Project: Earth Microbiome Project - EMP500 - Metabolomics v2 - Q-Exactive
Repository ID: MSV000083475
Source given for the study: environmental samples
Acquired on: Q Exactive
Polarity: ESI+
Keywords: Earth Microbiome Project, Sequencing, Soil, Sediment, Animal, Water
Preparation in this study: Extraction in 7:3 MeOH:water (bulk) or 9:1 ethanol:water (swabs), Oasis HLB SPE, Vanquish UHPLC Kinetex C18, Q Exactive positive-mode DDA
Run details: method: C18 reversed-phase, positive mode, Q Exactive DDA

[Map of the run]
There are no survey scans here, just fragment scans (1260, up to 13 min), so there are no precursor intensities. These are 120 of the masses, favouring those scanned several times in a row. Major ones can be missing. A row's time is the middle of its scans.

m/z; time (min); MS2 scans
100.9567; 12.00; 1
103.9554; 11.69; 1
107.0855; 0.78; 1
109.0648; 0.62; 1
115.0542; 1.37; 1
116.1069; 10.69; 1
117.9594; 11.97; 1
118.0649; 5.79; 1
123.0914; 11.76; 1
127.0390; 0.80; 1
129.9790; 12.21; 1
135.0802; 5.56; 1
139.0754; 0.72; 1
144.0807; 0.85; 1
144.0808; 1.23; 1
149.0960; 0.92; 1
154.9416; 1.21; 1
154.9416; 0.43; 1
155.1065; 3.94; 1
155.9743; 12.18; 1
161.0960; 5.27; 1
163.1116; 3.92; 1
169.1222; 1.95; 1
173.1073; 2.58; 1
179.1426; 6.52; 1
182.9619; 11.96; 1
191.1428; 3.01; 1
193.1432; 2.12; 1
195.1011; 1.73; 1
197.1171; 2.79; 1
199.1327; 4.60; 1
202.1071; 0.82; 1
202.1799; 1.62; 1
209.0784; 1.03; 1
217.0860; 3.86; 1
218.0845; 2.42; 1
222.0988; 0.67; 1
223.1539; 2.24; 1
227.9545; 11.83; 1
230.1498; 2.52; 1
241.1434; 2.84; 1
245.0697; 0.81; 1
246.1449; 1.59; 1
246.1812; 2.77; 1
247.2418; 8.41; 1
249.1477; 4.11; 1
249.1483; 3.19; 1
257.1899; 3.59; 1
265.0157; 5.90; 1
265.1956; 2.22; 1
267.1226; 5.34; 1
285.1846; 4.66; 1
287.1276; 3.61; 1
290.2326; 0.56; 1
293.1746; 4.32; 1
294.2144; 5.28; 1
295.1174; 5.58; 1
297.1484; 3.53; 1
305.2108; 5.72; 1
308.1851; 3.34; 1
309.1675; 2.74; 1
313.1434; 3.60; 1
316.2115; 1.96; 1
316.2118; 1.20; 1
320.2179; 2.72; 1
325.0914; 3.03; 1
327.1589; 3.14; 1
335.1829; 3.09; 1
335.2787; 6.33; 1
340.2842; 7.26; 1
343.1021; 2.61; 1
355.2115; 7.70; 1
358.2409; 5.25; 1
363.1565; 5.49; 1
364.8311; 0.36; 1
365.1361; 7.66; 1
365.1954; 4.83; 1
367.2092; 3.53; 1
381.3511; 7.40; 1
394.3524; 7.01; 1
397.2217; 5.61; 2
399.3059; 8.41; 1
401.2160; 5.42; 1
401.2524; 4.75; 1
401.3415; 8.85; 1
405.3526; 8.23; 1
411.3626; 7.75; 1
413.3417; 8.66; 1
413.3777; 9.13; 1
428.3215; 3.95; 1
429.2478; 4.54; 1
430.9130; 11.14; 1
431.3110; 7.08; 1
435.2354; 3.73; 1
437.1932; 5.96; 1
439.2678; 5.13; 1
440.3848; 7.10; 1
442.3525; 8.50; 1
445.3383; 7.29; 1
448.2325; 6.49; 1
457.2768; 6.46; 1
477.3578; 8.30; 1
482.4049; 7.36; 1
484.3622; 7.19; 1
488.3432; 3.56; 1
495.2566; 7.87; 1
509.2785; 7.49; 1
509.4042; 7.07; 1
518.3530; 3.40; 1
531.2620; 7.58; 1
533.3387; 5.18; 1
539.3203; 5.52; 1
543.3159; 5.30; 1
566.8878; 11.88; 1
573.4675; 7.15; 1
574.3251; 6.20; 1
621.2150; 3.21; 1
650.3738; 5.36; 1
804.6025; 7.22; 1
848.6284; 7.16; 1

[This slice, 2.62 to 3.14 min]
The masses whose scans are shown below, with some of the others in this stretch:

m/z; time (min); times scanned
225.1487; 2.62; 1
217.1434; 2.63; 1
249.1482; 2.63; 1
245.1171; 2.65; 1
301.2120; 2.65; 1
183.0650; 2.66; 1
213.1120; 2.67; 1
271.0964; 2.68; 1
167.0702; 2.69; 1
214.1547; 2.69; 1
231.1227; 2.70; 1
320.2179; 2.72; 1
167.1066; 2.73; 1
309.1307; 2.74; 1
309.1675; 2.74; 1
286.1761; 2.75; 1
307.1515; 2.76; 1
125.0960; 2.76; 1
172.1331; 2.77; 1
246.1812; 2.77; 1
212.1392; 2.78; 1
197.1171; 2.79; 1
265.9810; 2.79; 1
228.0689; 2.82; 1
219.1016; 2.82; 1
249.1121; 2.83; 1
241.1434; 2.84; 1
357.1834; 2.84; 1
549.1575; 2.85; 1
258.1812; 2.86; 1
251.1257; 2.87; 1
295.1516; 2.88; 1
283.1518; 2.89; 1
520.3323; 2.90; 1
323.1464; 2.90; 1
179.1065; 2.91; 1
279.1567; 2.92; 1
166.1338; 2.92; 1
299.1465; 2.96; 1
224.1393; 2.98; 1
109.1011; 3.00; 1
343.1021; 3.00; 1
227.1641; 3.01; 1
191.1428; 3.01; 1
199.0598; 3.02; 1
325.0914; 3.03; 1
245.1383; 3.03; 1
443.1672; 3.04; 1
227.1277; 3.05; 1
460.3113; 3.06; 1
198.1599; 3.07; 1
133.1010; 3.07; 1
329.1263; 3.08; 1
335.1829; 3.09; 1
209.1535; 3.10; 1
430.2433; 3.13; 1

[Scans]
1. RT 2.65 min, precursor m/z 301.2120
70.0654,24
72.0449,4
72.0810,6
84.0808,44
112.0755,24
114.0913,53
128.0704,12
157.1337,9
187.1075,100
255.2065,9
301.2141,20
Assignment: Composition C15H29N2O4+; not identified further.
Peak formulas, by exact mass:
- 301.2141 = C15H29N2O4+ precursor
- 255.2065 = C14H27N2O2+ (CH2O2 lost)
- 187.1075 = C8H15N2O3+
- 157.1337 = C8H17N2O+
- 128.0704 = C6H10NO2+
- 114.0913 = C6H12NO+
- 112.0755 = C6H10NO+
- 84.0808 = C5H10N+
- 72.0810 = C4H10N+
- 72.0449 = C3H6NO+
- 70.0654 = C4H8N+

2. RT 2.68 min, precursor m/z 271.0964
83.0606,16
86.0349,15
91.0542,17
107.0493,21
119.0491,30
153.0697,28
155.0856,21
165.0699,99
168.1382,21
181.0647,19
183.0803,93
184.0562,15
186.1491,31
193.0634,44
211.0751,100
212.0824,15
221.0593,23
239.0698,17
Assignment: Ion C16H15O4+, likely [M+H]+ of C16H14O4; structure open. Class: Stilbenes.
Peak formulas, by exact mass:
- 239.0698 = C15H11O3+ (CH4O lost)
- 221.0593 = C15H9O2+
- 212.0824 = C14H12O2+•
- 211.0751 = C14H11O2+ (C2H4O2 lost)
- 183.0803 = C13H11O+ (C3H4O3 lost)
- 181.0647 = C13H9O+ (C3H6O3 lost)
- 165.0699 = C13H9+
- 155.0856 = C12H11+
- 153.0697 = C12H9+
- 119.0491 = C8H7O+
- 107.0493 = C7H7O+
- 91.0542 = C7H7+
Ranked candidates for C16H14O4 [M+H]+:
- 0.12 COc1cc(C=Cc2ccc(O)c(C=O)c2)ccc1O
- 0.05 COc1cc(C=Cc2ccc(O)cc2)cc(C=O)c1O (in silico)
- 0.83 other

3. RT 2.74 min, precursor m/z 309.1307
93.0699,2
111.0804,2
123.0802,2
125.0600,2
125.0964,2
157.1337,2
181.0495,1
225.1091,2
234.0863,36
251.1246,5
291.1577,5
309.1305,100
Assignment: Ion C14H22NaO6+, likely [M+Na]+ of C14H22O6; structure open. Class: Benzene and substituted derivatives.
Peak formulas, by exact mass:
- 309.1305 = C14H22NaO6+ precursor
- 251.1246 = C12H20NaO4+ (C2H2O2 lost)
- 234.0863 = C11H15NaO4+•
- 225.1091 = C10H18NaO4+ (C4H4O2 lost)
- 181.0495 = C9H9O4+
- 125.0964 = C8H13O+
- 125.0600 = C7H9O2+
- 123.0802 = C8H11O+
- 111.0804 = C7H11O+
- 93.0699 = C7H9+
Ranked candidates for C14H22O6 [M+Na]+:
- 0.52 COc1cc(CCCO)cc(OC)c1OC(CO)CO
- 0.48 other

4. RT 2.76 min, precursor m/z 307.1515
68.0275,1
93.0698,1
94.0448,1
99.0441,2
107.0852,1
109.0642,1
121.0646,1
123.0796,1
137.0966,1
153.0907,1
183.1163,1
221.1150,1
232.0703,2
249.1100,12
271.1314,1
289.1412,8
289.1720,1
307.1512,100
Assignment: Ion C15H24NaO5+, likely [M+Na]+ of C15H24O5; structure open.
Peak formulas, by exact mass:
- 307.1512 = C15H24NaO5+ precursor
- 289.1412 = C15H22NaO4+ (H2O lost)
- 249.1100 = C12H18NaO4+ (C3H6O lost)
- 221.1150 = C11H18NaO3+ (C4H6O2 lost)
- 183.1163 = C14H15+
- 153.0907 = C9H13O2+
- 137.0966 = C9H13O+
- 123.0796 = C8H11O+
- 121.0646 = C8H9O+
- 109.0642 = C7H9O+
- 107.0852 = C8H11+
- 99.0441 = C5H7O2+
- 93.0698 = C7H9+

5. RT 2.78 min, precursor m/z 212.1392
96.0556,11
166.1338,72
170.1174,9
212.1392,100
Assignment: Ion C10H18N3O2+, likely [M+H]+ of C10H17N3O2; structure open. Class: Carboxylic acids and derivatives.
Peak formulas, by exact mass:
- 212.1392 = C10H18N3O2+ precursor
- 170.1174 = C9H16NO2+ (CH2N2 lost)
- 166.1338 = C9H16N3+ (CH2O2 lost)
- 96.0556 = C4H6N3+
Ranked candidates for C10H17N3O2 [M+H]+:
- 0.07 CCCCCC1=CC(C(=O)O)N=C(N)N1 (in silico)
- 0.03 4-amino-2-pentyl-1H-pyrimidine-4-carboxylic acid, CCCCCC1=NC(N)(C(=O)O)C=CN1
- 0.90 other

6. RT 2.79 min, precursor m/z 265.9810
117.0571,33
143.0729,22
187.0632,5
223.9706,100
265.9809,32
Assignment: Ion C11H9BrNO2+, likely [M+H]+ of C11H8BrNO2; structure open.
Peak formulas, by exact mass:
- 265.9809 = C11H9BrNO2+ precursor
- 223.9706 = C9H7BrNO+ (C2H2O lost)
- 143.0729 = C10H9N+•
- 117.0571 = C8H7N+•

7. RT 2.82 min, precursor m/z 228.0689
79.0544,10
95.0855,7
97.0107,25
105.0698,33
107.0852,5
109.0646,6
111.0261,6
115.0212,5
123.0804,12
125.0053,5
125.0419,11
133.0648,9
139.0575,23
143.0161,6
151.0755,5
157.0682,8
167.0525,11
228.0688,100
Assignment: Ion formula probably C10H14NO3S+.
Peak formulas, by exact mass:
- 228.0688 = C10H14NO3S+ precursor
- 167.0525 = C9H11OS+ (CH3NO2 lost)
- 157.0682 = C8H13OS+ (C2HNO2 lost)
- 151.0755 = C9H11O2+ (CH3NOS lost)
- 143.0161 = C6H7O2S+ (C4H7NO lost)
- 139.0575 = C8H11S+ (C2H3NO3 lost)
- 133.0648 = C9H9O+ (CH5NO2S lost)
- 125.0419 = C7H9S+
- 125.0053 = C6H5OS+
- 123.0804 = C8H11O+
- 115.0212 = C5H7OS+
- 111.0261 = C6H7S+
- 109.0646 = C7H9O+
- 107.0852 = C8H11+
- 105.0698 = C8H9+
- 97.0107 = C5H5S+
- 95.0855 = C7H11+
- 79.0544 = C6H7+

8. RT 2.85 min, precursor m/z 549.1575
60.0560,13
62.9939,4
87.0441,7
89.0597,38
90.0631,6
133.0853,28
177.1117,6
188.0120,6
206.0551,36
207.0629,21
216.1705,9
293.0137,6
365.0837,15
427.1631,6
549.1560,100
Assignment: Ion C24H30NaO13+, likely [M+Na]+ of C24H30O13; structure open. Class: Tannins.
Peak formulas, by exact mass:
- 549.1560 = C24H30NaO13+ precursor
- 365.0837 = C15H18NaO9+
- 293.0137 = C9H9O11+
- 207.0629 = C9H12NaO4+
- 206.0551 = C9H11NaO4+•
- 177.1117 = C8H17O4+
- 133.0853 = C6H13O3+
- 89.0597 = C4H9O2+
- 87.0441 = C4H7O2+
Ranked candidates for C24H30O13 [M+Na]+:
- 0.18 COc1cc(C(=O)OCC2OC(Oc3c(OC)cc(CO)cc3OC)C(O)C(O)C2O)cc(OC)c1O (in silico)
- 0.03 COc1cc(C(=O)OCC2OC(Oc3cc(OC)c(OC)c(OC)c3)C(O)C(O)C2O)cc(OC)c1O
- 0.79 other

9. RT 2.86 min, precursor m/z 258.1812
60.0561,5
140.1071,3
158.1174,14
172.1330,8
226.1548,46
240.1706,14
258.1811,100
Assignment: Ion C12H24N3O3+, likely [M+H]+ of C12H23N3O3; structure open.
Peak formulas, by exact mass:
- 258.1811 = C12H24N3O3+ precursor
- 240.1706 = C12H22N3O2+ (H2O lost)
- 226.1548 = C11H20N3O2+ (CH4O lost)
- 172.1330 = C9H18NO2+ (C3H6N2O lost)
- 158.1174 = C8H16NO2+
- 140.1071 = C8H14NO+

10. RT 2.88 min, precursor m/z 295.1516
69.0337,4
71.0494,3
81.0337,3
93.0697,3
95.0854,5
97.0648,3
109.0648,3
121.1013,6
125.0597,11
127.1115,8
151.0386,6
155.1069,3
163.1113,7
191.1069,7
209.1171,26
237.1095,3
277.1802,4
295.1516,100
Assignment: Composition C14H24NaO5+; not identified further. This ion alone may not settle the call.
Peak formulas, by exact mass:
- 295.1516 = C14H24NaO5+ precursor
- 237.1095 = C11H18NaO4+ (C3H6O lost)
- 209.1171 = C12H17O3+
- 191.1069 = C12H15O2+
- 163.1113 = C11H15O+
- 155.1069 = C9H15O2+
- 151.0386 = C8H7O3+
- 127.1115 = C8H15O+
- 125.0597 = C7H9O2+
- 121.1013 = C9H13+
- 109.0648 = C7H9O+
- 97.0648 = C6H9O+
- 95.0854 = C7H11+
- 93.0697 = C7H9+
- 81.0337 = C5H5O+
- 71.0494 = C4H7O+
- 69.0337 = C4H5O+

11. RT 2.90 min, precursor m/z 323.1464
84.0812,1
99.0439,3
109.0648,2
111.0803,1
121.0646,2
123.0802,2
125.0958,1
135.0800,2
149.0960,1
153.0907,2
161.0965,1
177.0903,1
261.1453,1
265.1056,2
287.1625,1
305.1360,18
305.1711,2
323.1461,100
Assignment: Ion C15H24NaO6+, likely [M+Na]+ of C15H24O6; structure open.
Peak formulas, by exact mass:
- 323.1461 = C15H24NaO6+ precursor
- 305.1360 = C15H22NaO5+ (H2O lost)
- 261.1453 = C14H22NaO3+ (CH2O3 lost)
- 177.0903 = C11H13O2+
- 161.0965 = C11H13O+
- 153.0907 = C9H13O2+
- 149.0960 = C10H13O+
- 135.0800 = C9H11O+
- 125.0958 = C8H13O+
- 123.0802 = C8H11O+
- 121.0646 = C8H9O+
- 111.0803 = C7H11O+
- 109.0648 = C7H9O+
- 99.0439 = C5H7O2+

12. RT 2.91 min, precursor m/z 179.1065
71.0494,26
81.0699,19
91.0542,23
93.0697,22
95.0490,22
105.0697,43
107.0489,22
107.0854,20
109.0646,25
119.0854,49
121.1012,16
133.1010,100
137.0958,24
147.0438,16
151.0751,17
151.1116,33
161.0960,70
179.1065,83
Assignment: Composition C11H15O2+; not identified further.
Peak formulas, by exact mass:
- 179.1065 = C11H15O2+ precursor
- 161.0960 = C11H13O+ (H2O lost)
- 151.1116 = C10H15O+ (CO lost)
- 151.0751 = C9H11O2+ (C2H4 lost)
- 137.0958 = C9H13O+ (C2H2O lost)
- 133.1010 = C10H13+ (CH2O2 lost)
- 121.1012 = C9H13+ (C2H2O2 lost)
- 119.0854 = C9H11+ (C2H4O2 lost)
- 109.0646 = C7H9O+ (C4H6O lost)
- 107.0854 = C8H11+ (C3H4O2 lost)
- 107.0489 = C7H7O+ (C4H8O lost)
- 105.0697 = C8H9+ (C3H6O2 lost)
- 95.0490 = C6H7O+ (C5H8O lost)
- 93.0697 = C7H9+ (C4H6O2 lost)
- 91.0542 = C7H7+ (C4H8O2 lost)
- 81.0699 = C6H9+ (C5H6O2 lost)
- 71.0494 = C4H7O+

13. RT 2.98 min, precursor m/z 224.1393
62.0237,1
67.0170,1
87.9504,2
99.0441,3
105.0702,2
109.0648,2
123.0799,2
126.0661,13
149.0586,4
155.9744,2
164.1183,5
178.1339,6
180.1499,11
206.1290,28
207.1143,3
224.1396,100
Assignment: Ion C11H18N3O2+, likely [M+H]+ of C11H17N3O2; structure open.
Peak formulas, by exact mass:
- 224.1396 = C11H18N3O2+ precursor
- 206.1290 = C11H16N3O+ (H2O lost)
- 180.1499 = C10H18N3+ (CO2 lost)
- 178.1339 = C10H16N3+ (CH2O2 lost)
- 164.1183 = C9H14N3+ (C2H4O2 lost)
- 126.0661 = C5H8N3O+ (C6H10O lost)
- 123.0799 = C8H11O+
- 109.0648 = C7H9O+
- 105.0702 = C8H9+
- 99.0441 = C5H7O2+
- 67.0170 = C4H3O+
- 62.0237 = CH4NO2+

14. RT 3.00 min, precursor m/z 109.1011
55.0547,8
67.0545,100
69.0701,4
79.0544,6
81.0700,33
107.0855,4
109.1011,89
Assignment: Composition C8H13+; not identified further.
Peak formulas, by exact mass:
- 109.1011 = C8H13+ precursor
- 81.0700 = C6H9+ (C2H4 lost)
- 79.0544 = C6H7+ (C2H6 lost)
- 69.0701 = C5H9+ (C3H4 lost)
- 67.0545 = C5H7+ (C3H6 lost)
- 55.0547 = C4H7+ (C4H6 lost)

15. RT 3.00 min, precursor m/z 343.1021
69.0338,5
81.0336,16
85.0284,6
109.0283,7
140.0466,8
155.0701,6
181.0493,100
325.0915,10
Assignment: Composition C15H19O9+; not identified further. Class: Tannins.
Peak formulas, by exact mass:
- 325.0915 = C15H17O8+ (H2O lost)
- 181.0493 = C9H9O4+
- 155.0701 = C8H11O3+
- 109.0283 = C6H5O2+
- 85.0284 = C4H5O2+
- 81.0336 = C5H5O+
- 69.0338 = C4H5O+

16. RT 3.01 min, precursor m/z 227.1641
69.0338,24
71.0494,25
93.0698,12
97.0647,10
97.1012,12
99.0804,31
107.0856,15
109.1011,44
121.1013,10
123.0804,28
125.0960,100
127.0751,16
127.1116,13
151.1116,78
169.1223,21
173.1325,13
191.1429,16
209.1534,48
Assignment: Ion C13H23O3+, likely [M+H]+ of C13H22O3; structure open.
Peak formulas, by exact mass:
- 209.1534 = C13H21O2+ (H2O lost)
- 191.1429 = C13H19O+ (2 H2O lost)
- 173.1325 = C13H17+ (3 H2O lost)
- 169.1223 = C10H17O2+ (C3H6O lost)
- 151.1116 = C10H15O+ (C3H8O2 lost)
- 127.1116 = C8H15O+
- 127.0751 = C7H11O2+
- 125.0960 = C8H13O+
- 123.0804 = C8H11O+
- 121.1013 = C9H13+
- 109.1011 = C8H13+
- 107.0856 = C8H11+
- 99.0804 = C6H11O+
- 97.1012 = C7H13+
- 97.0647 = C6H9O+
- 93.0698 = C7H9+
- 71.0494 = C4H7O+
- 69.0338 = C4H5O+
Ranked candidates for C13H22O3 [M+H]+:
- 0.19 6,6-dimethyl-2,5,10-undecanetrione, CC(=O)CCCC(C)(C)C(=O)CCC(C)=O
- 0.81 other

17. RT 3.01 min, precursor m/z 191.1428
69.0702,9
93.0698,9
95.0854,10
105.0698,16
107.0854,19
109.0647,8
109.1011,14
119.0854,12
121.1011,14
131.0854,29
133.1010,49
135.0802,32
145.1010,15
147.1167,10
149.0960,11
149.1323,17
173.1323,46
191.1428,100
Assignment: Elutes with scan 16, and together they fit one molecule, C13H22O3, as [M+H]+ there and [M+H-2H2O]+ here. The ion is then C13H19O+.
Peak formulas, by exact mass:
- 191.1428 = C13H19O+ precursor
- 173.1323 = C13H17+ (H2O lost)
- 149.1323 = C11H17+ (C2H2O lost)
- 149.0960 = C10H13O+ (C3H6 lost)
- 147.1167 = C11H15+ (C2H4O lost)
- 145.1010 = C11H13+ (C2H6O lost)
- 135.0802 = C9H11O+ (C4H8 lost)
- 133.1010 = C10H13+ (C3H6O lost)
- 131.0854 = C10H11+ (C3H8O lost)
- 121.1011 = C9H13+ (C4H6O lost)
- 119.0854 = C9H11+ (C4H8O lost)
- 109.1011 = C8H13+ (C5H6O lost)
- 109.0647 = C7H9O+ (C6H10 lost)
- 107.0854 = C8H11+ (C5H8O lost)
- 105.0698 = C8H9+ (C5H10O lost)
- 95.0854 = C7H11+ (C6H8O lost)
- 93.0698 = C7H9+ (C6H10O lost)
- 69.0702 = C5H9+

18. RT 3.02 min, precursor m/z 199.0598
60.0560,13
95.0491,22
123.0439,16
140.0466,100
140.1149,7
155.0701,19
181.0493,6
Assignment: C9H10O5, seen as [M+H]+. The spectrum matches Syringic acid, COc1cc(C(=O)O)cc(OC)c1O (MSI level 2). (Benzene and substituted derivatives).
Peak formulas, by exact mass:
- 181.0493 = C9H9O4+ (H2O lost)
- 155.0701 = C8H11O3+ (CO2 lost)
- 140.0466 = C7H8O3+•
- 123.0439 = C7H7O2+ (C2H4O3 lost)
- 95.0491 = C6H7O+

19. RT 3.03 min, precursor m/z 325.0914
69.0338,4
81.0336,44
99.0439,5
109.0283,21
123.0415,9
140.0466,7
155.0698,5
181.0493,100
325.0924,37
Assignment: Composition C15H17O8+; not identified further.
Peak formulas, by exact mass:
- 325.0924 = C15H17O8+ precursor
- 181.0493 = C9H9O4+
- 155.0698 = C8H11O3+
- 109.0283 = C6H5O2+
- 99.0439 = C5H7O2+
- 81.0336 = C5H5O+
- 69.0338 = C4H5O+
Ranked candidates for C15H20O10 [M+H-2H2O]+:
- 0.28 COc1cc(C(=O)OCC2OC(O)C(O)C(O)C2O)cc(OC)c1O
- 0.72 other

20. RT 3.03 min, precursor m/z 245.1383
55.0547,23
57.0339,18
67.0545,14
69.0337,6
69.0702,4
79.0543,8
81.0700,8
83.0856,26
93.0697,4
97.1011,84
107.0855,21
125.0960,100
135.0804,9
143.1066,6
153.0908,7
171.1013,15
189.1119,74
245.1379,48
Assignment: Level 3: related to the [M+H]+ ion of Diethyl 2-methyl-3-oxosuccinate, CCOC(=O)C(=O)C(C)C(=O)OCC, with +C3H6 (+42.0470 Da). Likely C12H20O5, observed as [M+H]+. Treat the relationship as a lead only.
Peak formulas, by exact mass:
- 245.1379 = C12H21O5+ precursor
- 189.1119 = C9H17O4+ (C3H4O lost)
- 171.1013 = C9H15O3+ (C3H6O2 lost)
- 153.0908 = C9H13O2+ (C3H8O3 lost)
- 135.0804 = C9H11O+
- 125.0960 = C8H13O+
- 107.0855 = C8H11+
- 97.1011 = C7H13+
- 93.0697 = C7H9+
- 83.0856 = C6H11+
- 81.0700 = C6H9+
- 79.0543 = C6H7+
- 69.0702 = C5H9+
- 69.0337 = C4H5O+
- 67.0545 = C5H7+
- 57.0339 = C3H5O+
- 55.0547 = C4H7+

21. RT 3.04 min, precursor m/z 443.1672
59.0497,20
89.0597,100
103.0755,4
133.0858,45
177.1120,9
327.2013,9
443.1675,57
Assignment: Tentatively Lyoniresinol, COc1cc(C2c3c(cc(OC)c(O)c3OC)CC(CO)C2CO)cc(OC)c1O or a related isomer (C22H28O8, [M+Na]+).
Peak formulas, by exact mass:
- 443.1675 = C22H28NaO8+ precursor
- 177.1120 = C8H17O4+
- 133.0858 = C6H13O3+
- 103.0755 = C5H11O2+
- 89.0597 = C4H9O2+
- 59.0497 = C3H7O+
Ranked candidates for C22H28O8 [M+Na]+:
- 0.29 Lyoniresinol, COc1cc(C2c3c(cc(OC)c(O)c3OC)CC(CO)C2CO)cc(OC)c1O
- 0.71 other

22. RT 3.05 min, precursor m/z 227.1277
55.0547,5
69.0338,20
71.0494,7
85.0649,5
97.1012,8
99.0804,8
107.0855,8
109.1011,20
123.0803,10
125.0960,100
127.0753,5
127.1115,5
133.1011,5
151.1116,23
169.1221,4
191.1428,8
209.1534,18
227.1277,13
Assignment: Composition C12H19O4+; not identified further. Possibly formed in the source.
Peak formulas, by exact mass:
- 227.1277 = C12H19O4+ precursor
- 169.1221 = C10H17O2+ (C2H2O2 lost)
- 151.1116 = C10H15O+ (C2H4O3 lost)
- 133.1011 = C10H13+ (C2H6O4 lost)
- 127.1115 = C8H15O+
- 127.0753 = C7H11O2+
- 125.0960 = C8H13O+
- 123.0803 = C8H11O+
- 109.1011 = C8H13+
- 107.0855 = C8H11+
- 99.0804 = C6H11O+
- 97.1012 = C7H13+
- 85.0649 = C5H9O+
- 71.0494 = C4H7O+
- 69.0338 = C4H5O+
- 55.0547 = C4H7+

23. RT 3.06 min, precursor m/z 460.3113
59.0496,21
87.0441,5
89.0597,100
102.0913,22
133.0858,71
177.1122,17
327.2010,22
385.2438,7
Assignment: Composition C20H46NO10+; not identified further. Class: Organooxygen compounds.
Peak formulas, by exact mass:
- 385.2438 = C17H37O9+ (C3H9NO lost)
- 327.2010 = C14H31O8+
- 177.1122 = C8H17O4+
- 133.0858 = C6H13O3+
- 89.0597 = C4H9O2+
- 87.0441 = C4H7O2+
- 59.0496 = C3H7O+

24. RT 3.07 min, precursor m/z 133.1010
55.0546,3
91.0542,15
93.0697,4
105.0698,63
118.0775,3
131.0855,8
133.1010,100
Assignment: Composition C10H13+; not identified further.
Peak formulas, by exact mass:
- 133.1010 = C10H13+ precursor
- 105.0698 = C8H9+ (C2H4 lost)
- 93.0697 = C7H9+ (C3H4 lost)
- 91.0542 = C7H7+ (C3H6 lost)
- 55.0546 = C4H7+ (C6H6 lost)

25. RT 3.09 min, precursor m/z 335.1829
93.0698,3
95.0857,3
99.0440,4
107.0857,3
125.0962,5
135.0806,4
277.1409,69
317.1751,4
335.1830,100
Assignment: Ion C17H28NaO5+, likely [M+Na]+ of C17H28O5; structure open.
Peak formulas, by exact mass:
- 335.1830 = C17H28NaO5+ precursor
- 277.1409 = C14H22NaO4+ (C3H6O lost)
- 135.0806 = C9H11O+
- 125.0962 = C8H13O+
- 107.0857 = C8H11+
- 99.0440 = C5H7O2+
- 95.0857 = C7H11+
- 93.0698 = C7H9+

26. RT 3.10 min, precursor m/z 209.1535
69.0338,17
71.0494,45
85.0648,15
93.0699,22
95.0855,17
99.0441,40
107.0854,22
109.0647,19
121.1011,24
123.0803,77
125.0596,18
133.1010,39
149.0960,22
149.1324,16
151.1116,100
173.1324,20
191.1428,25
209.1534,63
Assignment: Composition C13H21O2+; not identified further.
Peak formulas, by exact mass:
- 209.1534 = C13H21O2+ precursor
- 191.1428 = C13H19O+ (H2O lost)
- 173.1324 = C13H17+ (2 H2O lost)
- 151.1116 = C10H15O+ (C3H6O lost)
- 149.1324 = C11H17+ (C2H4O2 lost)
- 149.0960 = C10H13O+ (C3H8O lost)
- 133.1010 = C10H13+ (C3H8O2 lost)
- 125.0596 = C7H9O2+ (C6H12 lost)
- 123.0803 = C8H11O+ (C5H10O lost)
- 121.1011 = C9H13+ (C4H8O2 lost)
- 109.0647 = C7H9O+
- 107.0854 = C8H11+
- 99.0441 = C5H7O2+
- 95.0855 = C7H11+
- 93.0699 = C7H9+
- 85.0648 = C5H9O+
- 71.0494 = C4H7O+
- 69.0338 = C4H5O+

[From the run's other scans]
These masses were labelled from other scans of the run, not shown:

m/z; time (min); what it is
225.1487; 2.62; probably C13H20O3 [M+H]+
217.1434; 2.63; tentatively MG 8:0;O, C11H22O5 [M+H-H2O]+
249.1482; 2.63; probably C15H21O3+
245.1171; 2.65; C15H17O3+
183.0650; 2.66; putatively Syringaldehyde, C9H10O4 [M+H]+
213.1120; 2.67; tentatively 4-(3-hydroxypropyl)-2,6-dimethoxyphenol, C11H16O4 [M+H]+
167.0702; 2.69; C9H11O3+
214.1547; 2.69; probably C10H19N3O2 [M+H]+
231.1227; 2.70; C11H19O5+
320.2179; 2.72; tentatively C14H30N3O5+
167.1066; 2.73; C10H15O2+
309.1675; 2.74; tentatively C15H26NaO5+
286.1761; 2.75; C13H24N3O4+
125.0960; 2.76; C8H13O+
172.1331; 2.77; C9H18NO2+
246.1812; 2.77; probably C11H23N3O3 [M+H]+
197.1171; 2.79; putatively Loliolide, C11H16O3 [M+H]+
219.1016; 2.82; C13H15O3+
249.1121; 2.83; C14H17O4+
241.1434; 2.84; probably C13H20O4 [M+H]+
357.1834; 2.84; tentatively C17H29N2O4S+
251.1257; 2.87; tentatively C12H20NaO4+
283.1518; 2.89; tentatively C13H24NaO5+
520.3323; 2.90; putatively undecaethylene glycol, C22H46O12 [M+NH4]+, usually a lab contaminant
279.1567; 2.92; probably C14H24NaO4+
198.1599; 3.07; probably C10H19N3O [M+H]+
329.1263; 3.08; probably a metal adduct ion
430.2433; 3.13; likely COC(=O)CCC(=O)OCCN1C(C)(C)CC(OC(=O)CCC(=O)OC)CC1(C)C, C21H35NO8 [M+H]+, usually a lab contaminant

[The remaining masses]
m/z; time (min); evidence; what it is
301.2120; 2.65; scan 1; C15H29N2O4+
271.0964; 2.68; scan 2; probably C16H14O4 [M+H]+
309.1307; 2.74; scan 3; probably C14H22O6 [M+Na]+
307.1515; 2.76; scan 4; probably C15H24O5 [M+Na]+
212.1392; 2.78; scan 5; probably C10H17N3O2 [M+H]+
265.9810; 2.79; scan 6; probably C11H8BrNO2 [M+H]+
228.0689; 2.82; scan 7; tentatively C10H14NO3S+
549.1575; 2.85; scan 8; probably C24H30O13 [M+Na]+
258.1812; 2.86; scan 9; probably C12H23N3O3 [M+H]+
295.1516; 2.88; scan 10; probably C14H24NaO5+
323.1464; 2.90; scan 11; probably C15H24O6 [M+Na]+
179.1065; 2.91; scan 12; C11H15O2+
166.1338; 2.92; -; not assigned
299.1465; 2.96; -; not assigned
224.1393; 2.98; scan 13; probably C11H17N3O2 [M+H]+
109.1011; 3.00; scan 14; C8H13+
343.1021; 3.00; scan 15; C15H19O9+
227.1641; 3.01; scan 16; probably C13H22O3 [M+H]+
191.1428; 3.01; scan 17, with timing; probably [M+H-2H2O]+ of the molecule that gives 227.1641 (C13H22O3)
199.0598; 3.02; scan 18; putatively Syringic acid, C9H10O5 [M+H]+
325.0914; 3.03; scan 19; C15H17O8+
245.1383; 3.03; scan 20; probably C12H20O5 [M+H]+
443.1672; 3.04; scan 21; tentatively Lyoniresinol or an isomer, C22H28O8 [M+Na]+
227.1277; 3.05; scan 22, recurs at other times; C12H19O4+ (perhaps background, or a peak's tail)
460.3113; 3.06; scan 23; C20H46NO10+
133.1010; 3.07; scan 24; C10H13+
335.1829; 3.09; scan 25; probably C17H28O5 [M+Na]+
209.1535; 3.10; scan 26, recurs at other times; C13H21O2+ (perhaps background, or a peak's tail)

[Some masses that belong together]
- At 3.01 min, 2 masses probably come from one molecule, C13H22O3: 227.1641 [M+H]+ and 191.1428 [M+H-2H2O]+.